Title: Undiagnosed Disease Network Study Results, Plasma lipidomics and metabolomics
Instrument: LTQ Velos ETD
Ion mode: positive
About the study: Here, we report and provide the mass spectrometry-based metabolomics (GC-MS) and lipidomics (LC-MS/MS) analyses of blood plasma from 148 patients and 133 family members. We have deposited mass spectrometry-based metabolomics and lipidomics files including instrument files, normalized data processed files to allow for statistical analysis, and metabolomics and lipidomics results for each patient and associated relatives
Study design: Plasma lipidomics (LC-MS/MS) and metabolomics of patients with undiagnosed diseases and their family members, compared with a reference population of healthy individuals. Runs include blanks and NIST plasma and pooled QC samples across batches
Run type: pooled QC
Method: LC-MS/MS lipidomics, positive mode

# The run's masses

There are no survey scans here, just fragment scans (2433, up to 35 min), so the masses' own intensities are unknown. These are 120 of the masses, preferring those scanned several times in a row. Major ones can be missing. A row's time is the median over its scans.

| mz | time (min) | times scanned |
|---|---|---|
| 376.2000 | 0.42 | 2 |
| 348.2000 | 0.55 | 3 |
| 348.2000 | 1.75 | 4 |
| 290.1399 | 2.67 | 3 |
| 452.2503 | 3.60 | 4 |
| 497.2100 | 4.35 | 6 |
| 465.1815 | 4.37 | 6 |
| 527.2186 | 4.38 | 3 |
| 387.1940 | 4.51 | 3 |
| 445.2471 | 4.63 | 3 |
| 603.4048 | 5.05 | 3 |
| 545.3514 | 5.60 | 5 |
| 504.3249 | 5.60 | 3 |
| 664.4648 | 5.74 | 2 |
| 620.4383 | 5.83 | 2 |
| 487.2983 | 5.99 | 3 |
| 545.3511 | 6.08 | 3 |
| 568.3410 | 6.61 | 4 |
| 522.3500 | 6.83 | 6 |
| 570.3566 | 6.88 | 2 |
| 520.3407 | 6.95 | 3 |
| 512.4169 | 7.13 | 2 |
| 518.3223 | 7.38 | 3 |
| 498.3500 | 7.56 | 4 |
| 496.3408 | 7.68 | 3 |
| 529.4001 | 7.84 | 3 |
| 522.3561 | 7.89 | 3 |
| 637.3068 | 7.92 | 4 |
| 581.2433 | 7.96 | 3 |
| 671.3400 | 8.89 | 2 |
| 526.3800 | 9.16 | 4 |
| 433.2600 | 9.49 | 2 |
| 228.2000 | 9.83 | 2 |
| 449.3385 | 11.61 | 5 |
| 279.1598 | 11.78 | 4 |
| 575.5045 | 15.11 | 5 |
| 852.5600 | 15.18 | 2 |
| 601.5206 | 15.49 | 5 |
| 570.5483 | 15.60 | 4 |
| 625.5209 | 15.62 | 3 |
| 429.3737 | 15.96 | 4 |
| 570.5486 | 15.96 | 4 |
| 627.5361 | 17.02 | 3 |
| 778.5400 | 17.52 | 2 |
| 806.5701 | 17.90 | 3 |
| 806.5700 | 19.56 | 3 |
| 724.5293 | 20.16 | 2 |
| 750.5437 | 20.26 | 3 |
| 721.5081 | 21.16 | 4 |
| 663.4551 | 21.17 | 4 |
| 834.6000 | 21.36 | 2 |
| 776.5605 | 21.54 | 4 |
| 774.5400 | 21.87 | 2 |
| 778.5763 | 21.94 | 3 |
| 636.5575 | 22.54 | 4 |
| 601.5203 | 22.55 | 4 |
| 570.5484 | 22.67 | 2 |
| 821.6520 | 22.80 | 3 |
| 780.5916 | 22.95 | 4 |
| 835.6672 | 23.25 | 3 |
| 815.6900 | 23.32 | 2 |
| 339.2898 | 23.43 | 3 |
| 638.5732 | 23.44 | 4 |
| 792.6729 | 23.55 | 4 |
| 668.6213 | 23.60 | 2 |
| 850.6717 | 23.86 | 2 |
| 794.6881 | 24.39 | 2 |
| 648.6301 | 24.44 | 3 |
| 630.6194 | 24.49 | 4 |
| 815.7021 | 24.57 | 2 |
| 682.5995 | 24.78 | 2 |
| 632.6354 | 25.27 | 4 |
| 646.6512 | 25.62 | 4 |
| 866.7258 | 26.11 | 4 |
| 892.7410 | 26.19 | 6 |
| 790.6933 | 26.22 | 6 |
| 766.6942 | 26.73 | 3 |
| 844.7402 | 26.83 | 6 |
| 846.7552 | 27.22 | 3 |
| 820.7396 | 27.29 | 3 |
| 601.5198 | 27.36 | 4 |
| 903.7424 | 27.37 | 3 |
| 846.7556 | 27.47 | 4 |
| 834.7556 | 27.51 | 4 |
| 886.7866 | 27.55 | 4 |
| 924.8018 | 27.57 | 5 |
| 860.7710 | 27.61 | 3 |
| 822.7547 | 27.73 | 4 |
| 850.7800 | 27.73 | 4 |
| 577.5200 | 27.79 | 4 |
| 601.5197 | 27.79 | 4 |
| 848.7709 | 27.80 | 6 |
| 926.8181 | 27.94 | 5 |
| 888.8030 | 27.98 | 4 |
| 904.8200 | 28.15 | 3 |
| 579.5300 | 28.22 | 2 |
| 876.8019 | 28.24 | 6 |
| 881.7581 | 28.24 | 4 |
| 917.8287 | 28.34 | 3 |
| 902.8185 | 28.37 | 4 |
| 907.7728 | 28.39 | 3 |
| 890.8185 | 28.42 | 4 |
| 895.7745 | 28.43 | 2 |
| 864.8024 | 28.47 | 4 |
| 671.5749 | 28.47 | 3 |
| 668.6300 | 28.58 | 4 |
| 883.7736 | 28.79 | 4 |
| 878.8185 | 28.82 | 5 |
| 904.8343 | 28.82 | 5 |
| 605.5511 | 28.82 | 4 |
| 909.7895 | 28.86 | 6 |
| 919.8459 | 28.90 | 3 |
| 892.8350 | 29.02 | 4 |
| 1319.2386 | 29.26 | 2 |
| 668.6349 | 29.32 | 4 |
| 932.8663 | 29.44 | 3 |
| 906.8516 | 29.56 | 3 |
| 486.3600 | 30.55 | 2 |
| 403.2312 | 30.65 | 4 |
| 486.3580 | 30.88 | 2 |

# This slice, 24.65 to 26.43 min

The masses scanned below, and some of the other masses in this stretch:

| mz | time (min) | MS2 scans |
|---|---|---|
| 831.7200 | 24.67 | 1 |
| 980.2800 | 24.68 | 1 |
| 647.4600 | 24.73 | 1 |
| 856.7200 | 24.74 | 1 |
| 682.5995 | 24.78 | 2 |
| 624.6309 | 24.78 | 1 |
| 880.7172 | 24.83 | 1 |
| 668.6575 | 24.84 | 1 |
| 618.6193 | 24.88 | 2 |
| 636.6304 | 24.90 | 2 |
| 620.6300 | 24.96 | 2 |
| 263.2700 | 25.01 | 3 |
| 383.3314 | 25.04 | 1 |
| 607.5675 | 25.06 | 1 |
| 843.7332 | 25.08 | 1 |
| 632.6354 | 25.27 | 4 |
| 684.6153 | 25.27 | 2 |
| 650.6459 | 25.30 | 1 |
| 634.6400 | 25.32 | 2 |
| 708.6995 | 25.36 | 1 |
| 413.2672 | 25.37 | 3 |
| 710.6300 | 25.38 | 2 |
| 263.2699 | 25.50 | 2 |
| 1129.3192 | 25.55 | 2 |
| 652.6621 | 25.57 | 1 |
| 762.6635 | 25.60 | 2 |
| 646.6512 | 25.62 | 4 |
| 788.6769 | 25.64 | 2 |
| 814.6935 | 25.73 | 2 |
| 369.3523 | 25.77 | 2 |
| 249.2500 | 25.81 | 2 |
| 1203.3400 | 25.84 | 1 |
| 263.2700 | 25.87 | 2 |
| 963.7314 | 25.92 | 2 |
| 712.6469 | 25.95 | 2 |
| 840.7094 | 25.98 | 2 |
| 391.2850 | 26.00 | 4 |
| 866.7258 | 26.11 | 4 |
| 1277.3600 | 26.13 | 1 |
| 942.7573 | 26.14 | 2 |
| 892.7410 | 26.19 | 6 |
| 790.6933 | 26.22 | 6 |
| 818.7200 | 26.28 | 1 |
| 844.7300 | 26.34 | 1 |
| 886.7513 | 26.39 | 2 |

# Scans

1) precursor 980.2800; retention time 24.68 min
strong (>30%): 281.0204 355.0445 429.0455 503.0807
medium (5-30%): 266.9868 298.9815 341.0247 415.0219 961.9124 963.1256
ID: Reads as siloxane background ion. A better scan would help confirm this.

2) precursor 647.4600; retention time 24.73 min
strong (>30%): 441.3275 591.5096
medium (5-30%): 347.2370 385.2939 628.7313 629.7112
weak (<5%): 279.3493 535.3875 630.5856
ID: Ion C42H64O3P+, likely [M+H]+ of C42H63O3P; structure open. A better scan would help confirm this.
Ranked candidates for C42H63O3P [M+H]+:
- Irgafos 168, CC(C)(C)c1ccc(OP(Oc2ccc(C(C)(C)C)cc2C(C)(C)C)Oc2ccc(C(C)(C)C)cc2C(C)(C)C)c(C(C)(C)C)c1: 39%
- tris(3,5-ditert-butylphenyl) phosphite, CC(C)(C)c1cc(OP(Oc2cc(C(C)(C)C)cc(C(C)(C)C)c2)Oc2cc(C(C)(C)C)cc(C(C)(C)C)c2)cc(C(C)(C)C)c1: 3%
- something else: 58%

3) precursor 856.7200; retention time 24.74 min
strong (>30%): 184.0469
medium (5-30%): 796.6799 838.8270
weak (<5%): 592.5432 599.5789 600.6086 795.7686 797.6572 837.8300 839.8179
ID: Composition C50H99NO7P+; not identified further. A better scan would help confirm this.

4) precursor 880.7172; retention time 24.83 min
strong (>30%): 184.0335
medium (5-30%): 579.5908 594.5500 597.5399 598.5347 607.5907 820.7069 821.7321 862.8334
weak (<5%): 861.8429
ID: Ion formula probably C52H99NO7P+. A better scan would help confirm this.

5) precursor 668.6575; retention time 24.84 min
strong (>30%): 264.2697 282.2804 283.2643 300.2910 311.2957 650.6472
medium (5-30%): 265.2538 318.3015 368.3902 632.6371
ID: Likely the lipid Cer 42:0;O3 (C42H85NO4, [M+H]+).
Fragment ions:
- 650.6472: C42H84NO3+
- 632.6371: C42H82NO2+
- 368.3902: C24H50NO+
- 318.3015: C18H40NO3+
- 311.2957: C20H39O2+
- 300.2910: C18H38NO2+
- 283.2643: C18H35O2+
- 282.2804: C18H36NO+
- 265.2538: C18H33O+
- 264.2697: C18H34N+

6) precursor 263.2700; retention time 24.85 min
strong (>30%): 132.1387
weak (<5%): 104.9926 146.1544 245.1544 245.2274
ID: Ion formula probably C14H35N2O2+.
Fragment ions:
- 132.1387: C7H18NO+

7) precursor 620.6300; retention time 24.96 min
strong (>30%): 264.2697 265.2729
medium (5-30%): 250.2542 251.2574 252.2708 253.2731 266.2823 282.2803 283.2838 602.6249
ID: Reads as inorganic or metal-containing ion. A better scan would help confirm this.

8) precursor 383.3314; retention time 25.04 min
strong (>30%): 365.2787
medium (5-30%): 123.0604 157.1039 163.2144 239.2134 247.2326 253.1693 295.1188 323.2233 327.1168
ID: Ion formula probably C27H43O+. A better scan would help confirm this.

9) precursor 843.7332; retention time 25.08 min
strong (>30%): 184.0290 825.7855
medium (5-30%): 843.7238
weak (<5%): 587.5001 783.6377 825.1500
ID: [M+H]+ of SM 44:1;O2, C49H99N2O6P. A better scan would help confirm this.
Fragment ions:
- 843.7238: C49H100N2O6P+ (precursor)
- 184.0290: C8H9O3P+•

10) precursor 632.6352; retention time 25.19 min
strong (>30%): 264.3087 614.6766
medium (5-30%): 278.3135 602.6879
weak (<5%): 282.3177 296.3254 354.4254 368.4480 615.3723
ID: Reads as inorganic or metal-containing ion.

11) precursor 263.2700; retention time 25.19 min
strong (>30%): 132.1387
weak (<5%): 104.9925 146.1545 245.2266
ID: Ion formula probably C14H35N2O2+.
Fragment ions:
- 132.1387: C7H18NO+

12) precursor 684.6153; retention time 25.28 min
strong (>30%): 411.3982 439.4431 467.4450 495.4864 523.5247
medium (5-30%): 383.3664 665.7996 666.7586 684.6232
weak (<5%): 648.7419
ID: Composition C41H82NO6+; not identified further. A better scan would help confirm this. Much of the strong signal is not assigned to this ion.

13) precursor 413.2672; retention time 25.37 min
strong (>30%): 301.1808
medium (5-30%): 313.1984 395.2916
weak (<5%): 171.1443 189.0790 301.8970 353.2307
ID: Ion C24H38NaO4+, likely [M+Na]+ of C24H38O4; structure open. Class: Phenol esters.
Fragment ions:
- 301.1808: C19H25O3+

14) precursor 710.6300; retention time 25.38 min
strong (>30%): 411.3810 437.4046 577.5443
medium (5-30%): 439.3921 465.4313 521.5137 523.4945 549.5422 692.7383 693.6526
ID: Composition C43H84NO6+; not identified further. A better scan would help confirm this.

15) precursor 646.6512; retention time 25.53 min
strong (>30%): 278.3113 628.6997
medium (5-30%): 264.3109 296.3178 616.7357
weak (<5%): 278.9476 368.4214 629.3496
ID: Reads as inorganic or metal-containing ion.

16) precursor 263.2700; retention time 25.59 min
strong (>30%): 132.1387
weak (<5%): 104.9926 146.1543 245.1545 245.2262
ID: Ion formula probably C14H35N2O2+.
Fragment ions:
- 132.1387: C7H18NO+

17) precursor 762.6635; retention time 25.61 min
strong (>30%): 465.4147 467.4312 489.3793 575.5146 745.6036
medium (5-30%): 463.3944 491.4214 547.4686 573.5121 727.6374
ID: Ion formula probably C47H88NO6+.

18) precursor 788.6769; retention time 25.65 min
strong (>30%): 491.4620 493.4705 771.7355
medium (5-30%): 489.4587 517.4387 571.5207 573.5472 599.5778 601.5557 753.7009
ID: Ion formula probably C49H90NO6+. Much of the strong signal is not assigned to this ion.

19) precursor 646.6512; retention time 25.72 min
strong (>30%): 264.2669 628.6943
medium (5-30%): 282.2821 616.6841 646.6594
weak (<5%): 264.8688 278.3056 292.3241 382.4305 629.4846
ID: Composition C43H84NO2+; not identified further. A better scan would help confirm this. Much of the strong signal is not assigned to this ion.

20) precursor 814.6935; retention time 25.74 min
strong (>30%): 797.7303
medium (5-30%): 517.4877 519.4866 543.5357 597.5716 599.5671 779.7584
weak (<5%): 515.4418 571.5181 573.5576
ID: Ion formula probably C51H92NO6+. A better scan would help confirm this. Much of the strong signal is not assigned to this ion.

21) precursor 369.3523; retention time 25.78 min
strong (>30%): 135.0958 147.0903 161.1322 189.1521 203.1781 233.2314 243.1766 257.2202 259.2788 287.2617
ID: Ion formula probably C27H45+. A better scan would help confirm this. Much of the strong signal is not assigned to this ion.

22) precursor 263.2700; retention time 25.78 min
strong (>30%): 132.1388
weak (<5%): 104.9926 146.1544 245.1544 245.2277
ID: Ion formula probably C14H35N2O2+.
Fragment ions:
- 132.1388: C7H18NO+

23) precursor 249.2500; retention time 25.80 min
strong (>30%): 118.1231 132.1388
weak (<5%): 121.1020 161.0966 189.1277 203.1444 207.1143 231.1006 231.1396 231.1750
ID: Not annotated.

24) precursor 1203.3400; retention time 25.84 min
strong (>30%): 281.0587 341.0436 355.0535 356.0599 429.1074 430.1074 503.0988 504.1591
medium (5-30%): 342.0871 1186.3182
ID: Reads as siloxane background ion. A better scan would help confirm this.

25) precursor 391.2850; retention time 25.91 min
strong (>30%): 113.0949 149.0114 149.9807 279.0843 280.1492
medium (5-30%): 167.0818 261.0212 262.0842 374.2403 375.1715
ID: Composition C24H39O4+; not identified further. A better scan would help confirm this. Much of the strong signal is not assigned to this ion.

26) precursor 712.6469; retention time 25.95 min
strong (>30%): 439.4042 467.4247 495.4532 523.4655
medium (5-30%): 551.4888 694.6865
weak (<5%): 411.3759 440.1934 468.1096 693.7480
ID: Ion formula probably C43H86NO6+.

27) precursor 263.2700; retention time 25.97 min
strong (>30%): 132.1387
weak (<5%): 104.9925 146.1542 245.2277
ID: Ion formula probably C14H35N2O2+.
Fragment ions:
- 132.1387: C7H18NO+

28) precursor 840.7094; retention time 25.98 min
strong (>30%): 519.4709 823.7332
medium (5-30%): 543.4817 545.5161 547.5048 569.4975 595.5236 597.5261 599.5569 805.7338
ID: Ion formula probably C53H94NO6+. Much of the strong signal is not assigned to this ion.

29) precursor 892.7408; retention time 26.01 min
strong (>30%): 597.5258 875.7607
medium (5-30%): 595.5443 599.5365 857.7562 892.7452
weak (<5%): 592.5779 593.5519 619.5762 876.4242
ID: Ion formula probably C57H98NO6+. Much of the strong signal is not assigned to this ion.

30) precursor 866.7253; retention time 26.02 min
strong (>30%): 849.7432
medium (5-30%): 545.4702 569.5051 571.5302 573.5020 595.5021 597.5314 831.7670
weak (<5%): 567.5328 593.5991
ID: Ion formula probably C55H96NO6+. Much of the strong signal is not assigned to this ion.

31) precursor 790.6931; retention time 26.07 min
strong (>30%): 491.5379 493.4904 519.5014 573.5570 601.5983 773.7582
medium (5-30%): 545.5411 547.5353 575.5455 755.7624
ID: Composition C49H92NO6+; not identified further. A better scan would help confirm this.

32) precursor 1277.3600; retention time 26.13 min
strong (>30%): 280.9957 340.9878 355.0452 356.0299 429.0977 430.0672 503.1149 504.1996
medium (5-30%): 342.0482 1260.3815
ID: Reads as siloxane background ion. A better scan would help confirm this.

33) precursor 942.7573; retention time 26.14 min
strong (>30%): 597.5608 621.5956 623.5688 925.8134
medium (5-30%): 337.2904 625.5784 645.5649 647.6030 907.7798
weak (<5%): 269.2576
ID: Ion formula probably C61H100NO6+.

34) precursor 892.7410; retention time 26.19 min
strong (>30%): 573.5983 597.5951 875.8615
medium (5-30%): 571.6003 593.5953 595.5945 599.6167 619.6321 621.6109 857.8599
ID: Ion formula probably C57H98NO6+. A better scan would help confirm this.

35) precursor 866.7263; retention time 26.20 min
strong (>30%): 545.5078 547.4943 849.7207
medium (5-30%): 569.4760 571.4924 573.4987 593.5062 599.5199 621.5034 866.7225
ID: Ion formula probably C55H96NO6+. Class: Glycerolipids.
Fragment ions:
- 866.7225: C55H96NO6+ (precursor)
- 849.7207: C55H95NO5+•
- 571.4924: C34H67O6+
- 547.4943: C32H67O6+
- 545.5078: C40H65+

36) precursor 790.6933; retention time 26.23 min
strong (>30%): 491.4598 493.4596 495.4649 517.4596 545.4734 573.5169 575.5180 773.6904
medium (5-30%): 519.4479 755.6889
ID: Ion formula probably C49H92NO6+.

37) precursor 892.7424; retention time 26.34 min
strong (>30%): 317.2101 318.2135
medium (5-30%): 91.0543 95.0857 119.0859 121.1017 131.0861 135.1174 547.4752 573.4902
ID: Composition C57H98NO6+; not identified further. Class: Glycerolipids.
Fragment ions:
- 573.4902: C37H65O4+
- 547.4752: C35H63O4+
- 135.1174: C10H15+
- 131.0861: C10H11+
- 121.1017: C9H13+
- 119.0859: C9H11+
- 95.0857: C7H11+
- 91.0543: C7H7+

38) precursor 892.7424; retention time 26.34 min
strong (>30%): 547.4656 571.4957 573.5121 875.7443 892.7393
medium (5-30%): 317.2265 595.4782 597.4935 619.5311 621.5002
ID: Ion formula probably C57H98NO6+.

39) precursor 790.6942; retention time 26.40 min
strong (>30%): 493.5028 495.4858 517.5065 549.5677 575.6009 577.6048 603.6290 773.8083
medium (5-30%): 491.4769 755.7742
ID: Ion formula probably C49H92NO6+.

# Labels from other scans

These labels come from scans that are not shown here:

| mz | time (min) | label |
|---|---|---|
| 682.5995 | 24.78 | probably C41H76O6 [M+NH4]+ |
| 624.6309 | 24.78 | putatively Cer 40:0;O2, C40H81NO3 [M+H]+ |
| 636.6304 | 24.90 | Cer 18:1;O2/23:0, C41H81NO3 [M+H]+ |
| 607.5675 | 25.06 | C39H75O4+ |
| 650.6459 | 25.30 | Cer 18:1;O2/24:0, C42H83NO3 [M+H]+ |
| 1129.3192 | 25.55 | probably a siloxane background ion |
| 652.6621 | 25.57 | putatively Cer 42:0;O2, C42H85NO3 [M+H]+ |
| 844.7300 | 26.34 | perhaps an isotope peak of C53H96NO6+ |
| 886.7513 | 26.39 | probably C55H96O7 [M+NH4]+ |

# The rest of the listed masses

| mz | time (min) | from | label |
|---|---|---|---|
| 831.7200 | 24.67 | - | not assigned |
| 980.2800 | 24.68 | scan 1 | probably a siloxane background ion |
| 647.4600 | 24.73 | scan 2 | probably C42H63O3P [M+H]+ |
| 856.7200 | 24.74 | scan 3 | probably C50H99NO7P+ |
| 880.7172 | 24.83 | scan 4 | tentatively C52H99NO7P+ |
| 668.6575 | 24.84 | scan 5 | likely Cer 42:0;O3, C42H85NO4 [M+H]+ |
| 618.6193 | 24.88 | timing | probably [M+H-H2O]+ of the molecule that gives 636.6304 (Cer 18:1;O2/23:0) |
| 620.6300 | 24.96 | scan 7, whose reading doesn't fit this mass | not assigned |
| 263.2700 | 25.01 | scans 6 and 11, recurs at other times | tentatively C14H35N2O2+ (perhaps background, or a peak's tail) |
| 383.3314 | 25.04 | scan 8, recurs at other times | tentatively C27H43O+ (perhaps background, or a peak's tail) |
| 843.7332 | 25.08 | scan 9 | likely SM 44:1;O2, C49H99N2O6P [M+H]+ |
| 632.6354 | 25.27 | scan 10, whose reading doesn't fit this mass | not assigned |
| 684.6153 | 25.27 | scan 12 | probably C41H82NO6+ (the spectrum may be mixed) |
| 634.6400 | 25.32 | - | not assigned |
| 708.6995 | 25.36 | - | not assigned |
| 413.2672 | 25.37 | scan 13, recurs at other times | probably C24H38O4 [M+Na]+ (perhaps background, or a peak's tail) |
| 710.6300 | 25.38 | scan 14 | probably C43H84NO6+ |
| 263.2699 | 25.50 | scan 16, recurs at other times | tentatively C14H35N2O2+ (perhaps background, or a peak's tail) |
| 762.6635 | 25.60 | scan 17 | tentatively C47H88NO6+ |
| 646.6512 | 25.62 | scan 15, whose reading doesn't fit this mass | not assigned |
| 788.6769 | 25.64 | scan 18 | tentatively C49H90NO6+ (the spectrum may be mixed) |
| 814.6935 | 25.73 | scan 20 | tentatively C51H92NO6+ (the spectrum may be mixed) |
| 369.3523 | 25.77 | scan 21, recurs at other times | tentatively C27H45+ (the spectrum may be mixed) (perhaps background, or a peak's tail) |
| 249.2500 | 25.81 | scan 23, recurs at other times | not assigned (perhaps background, or a peak's tail) |
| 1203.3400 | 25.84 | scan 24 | probably a siloxane background ion |
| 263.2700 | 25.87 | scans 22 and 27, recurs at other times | tentatively C14H35N2O2+ (perhaps background, or a peak's tail) |
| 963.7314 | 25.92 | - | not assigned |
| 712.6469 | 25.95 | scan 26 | tentatively C43H86NO6+ |
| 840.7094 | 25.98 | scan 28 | tentatively C53H94NO6+ (the spectrum may be mixed) |
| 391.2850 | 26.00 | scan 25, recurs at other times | probably C24H39O4+ (the spectrum may be mixed) (perhaps background, or a peak's tail) |
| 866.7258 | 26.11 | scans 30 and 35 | tentatively C55H96NO6+ (the spectrum may be mixed) |
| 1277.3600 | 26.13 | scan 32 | probably a siloxane background ion |
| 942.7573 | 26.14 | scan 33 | tentatively C61H100NO6+ |
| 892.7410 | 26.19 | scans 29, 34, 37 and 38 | tentatively C57H98NO6+ (the spectrum may be mixed) |
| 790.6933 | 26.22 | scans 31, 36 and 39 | probably C49H92NO6+ |
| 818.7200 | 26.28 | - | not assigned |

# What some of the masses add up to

- At 24.90 min, 2 masses probably come from one molecule, Cer 18:1;O2/23:0 (C41H81NO3): 636.6304 [M+H]+ and 618.6193 [M+H-H2O]+.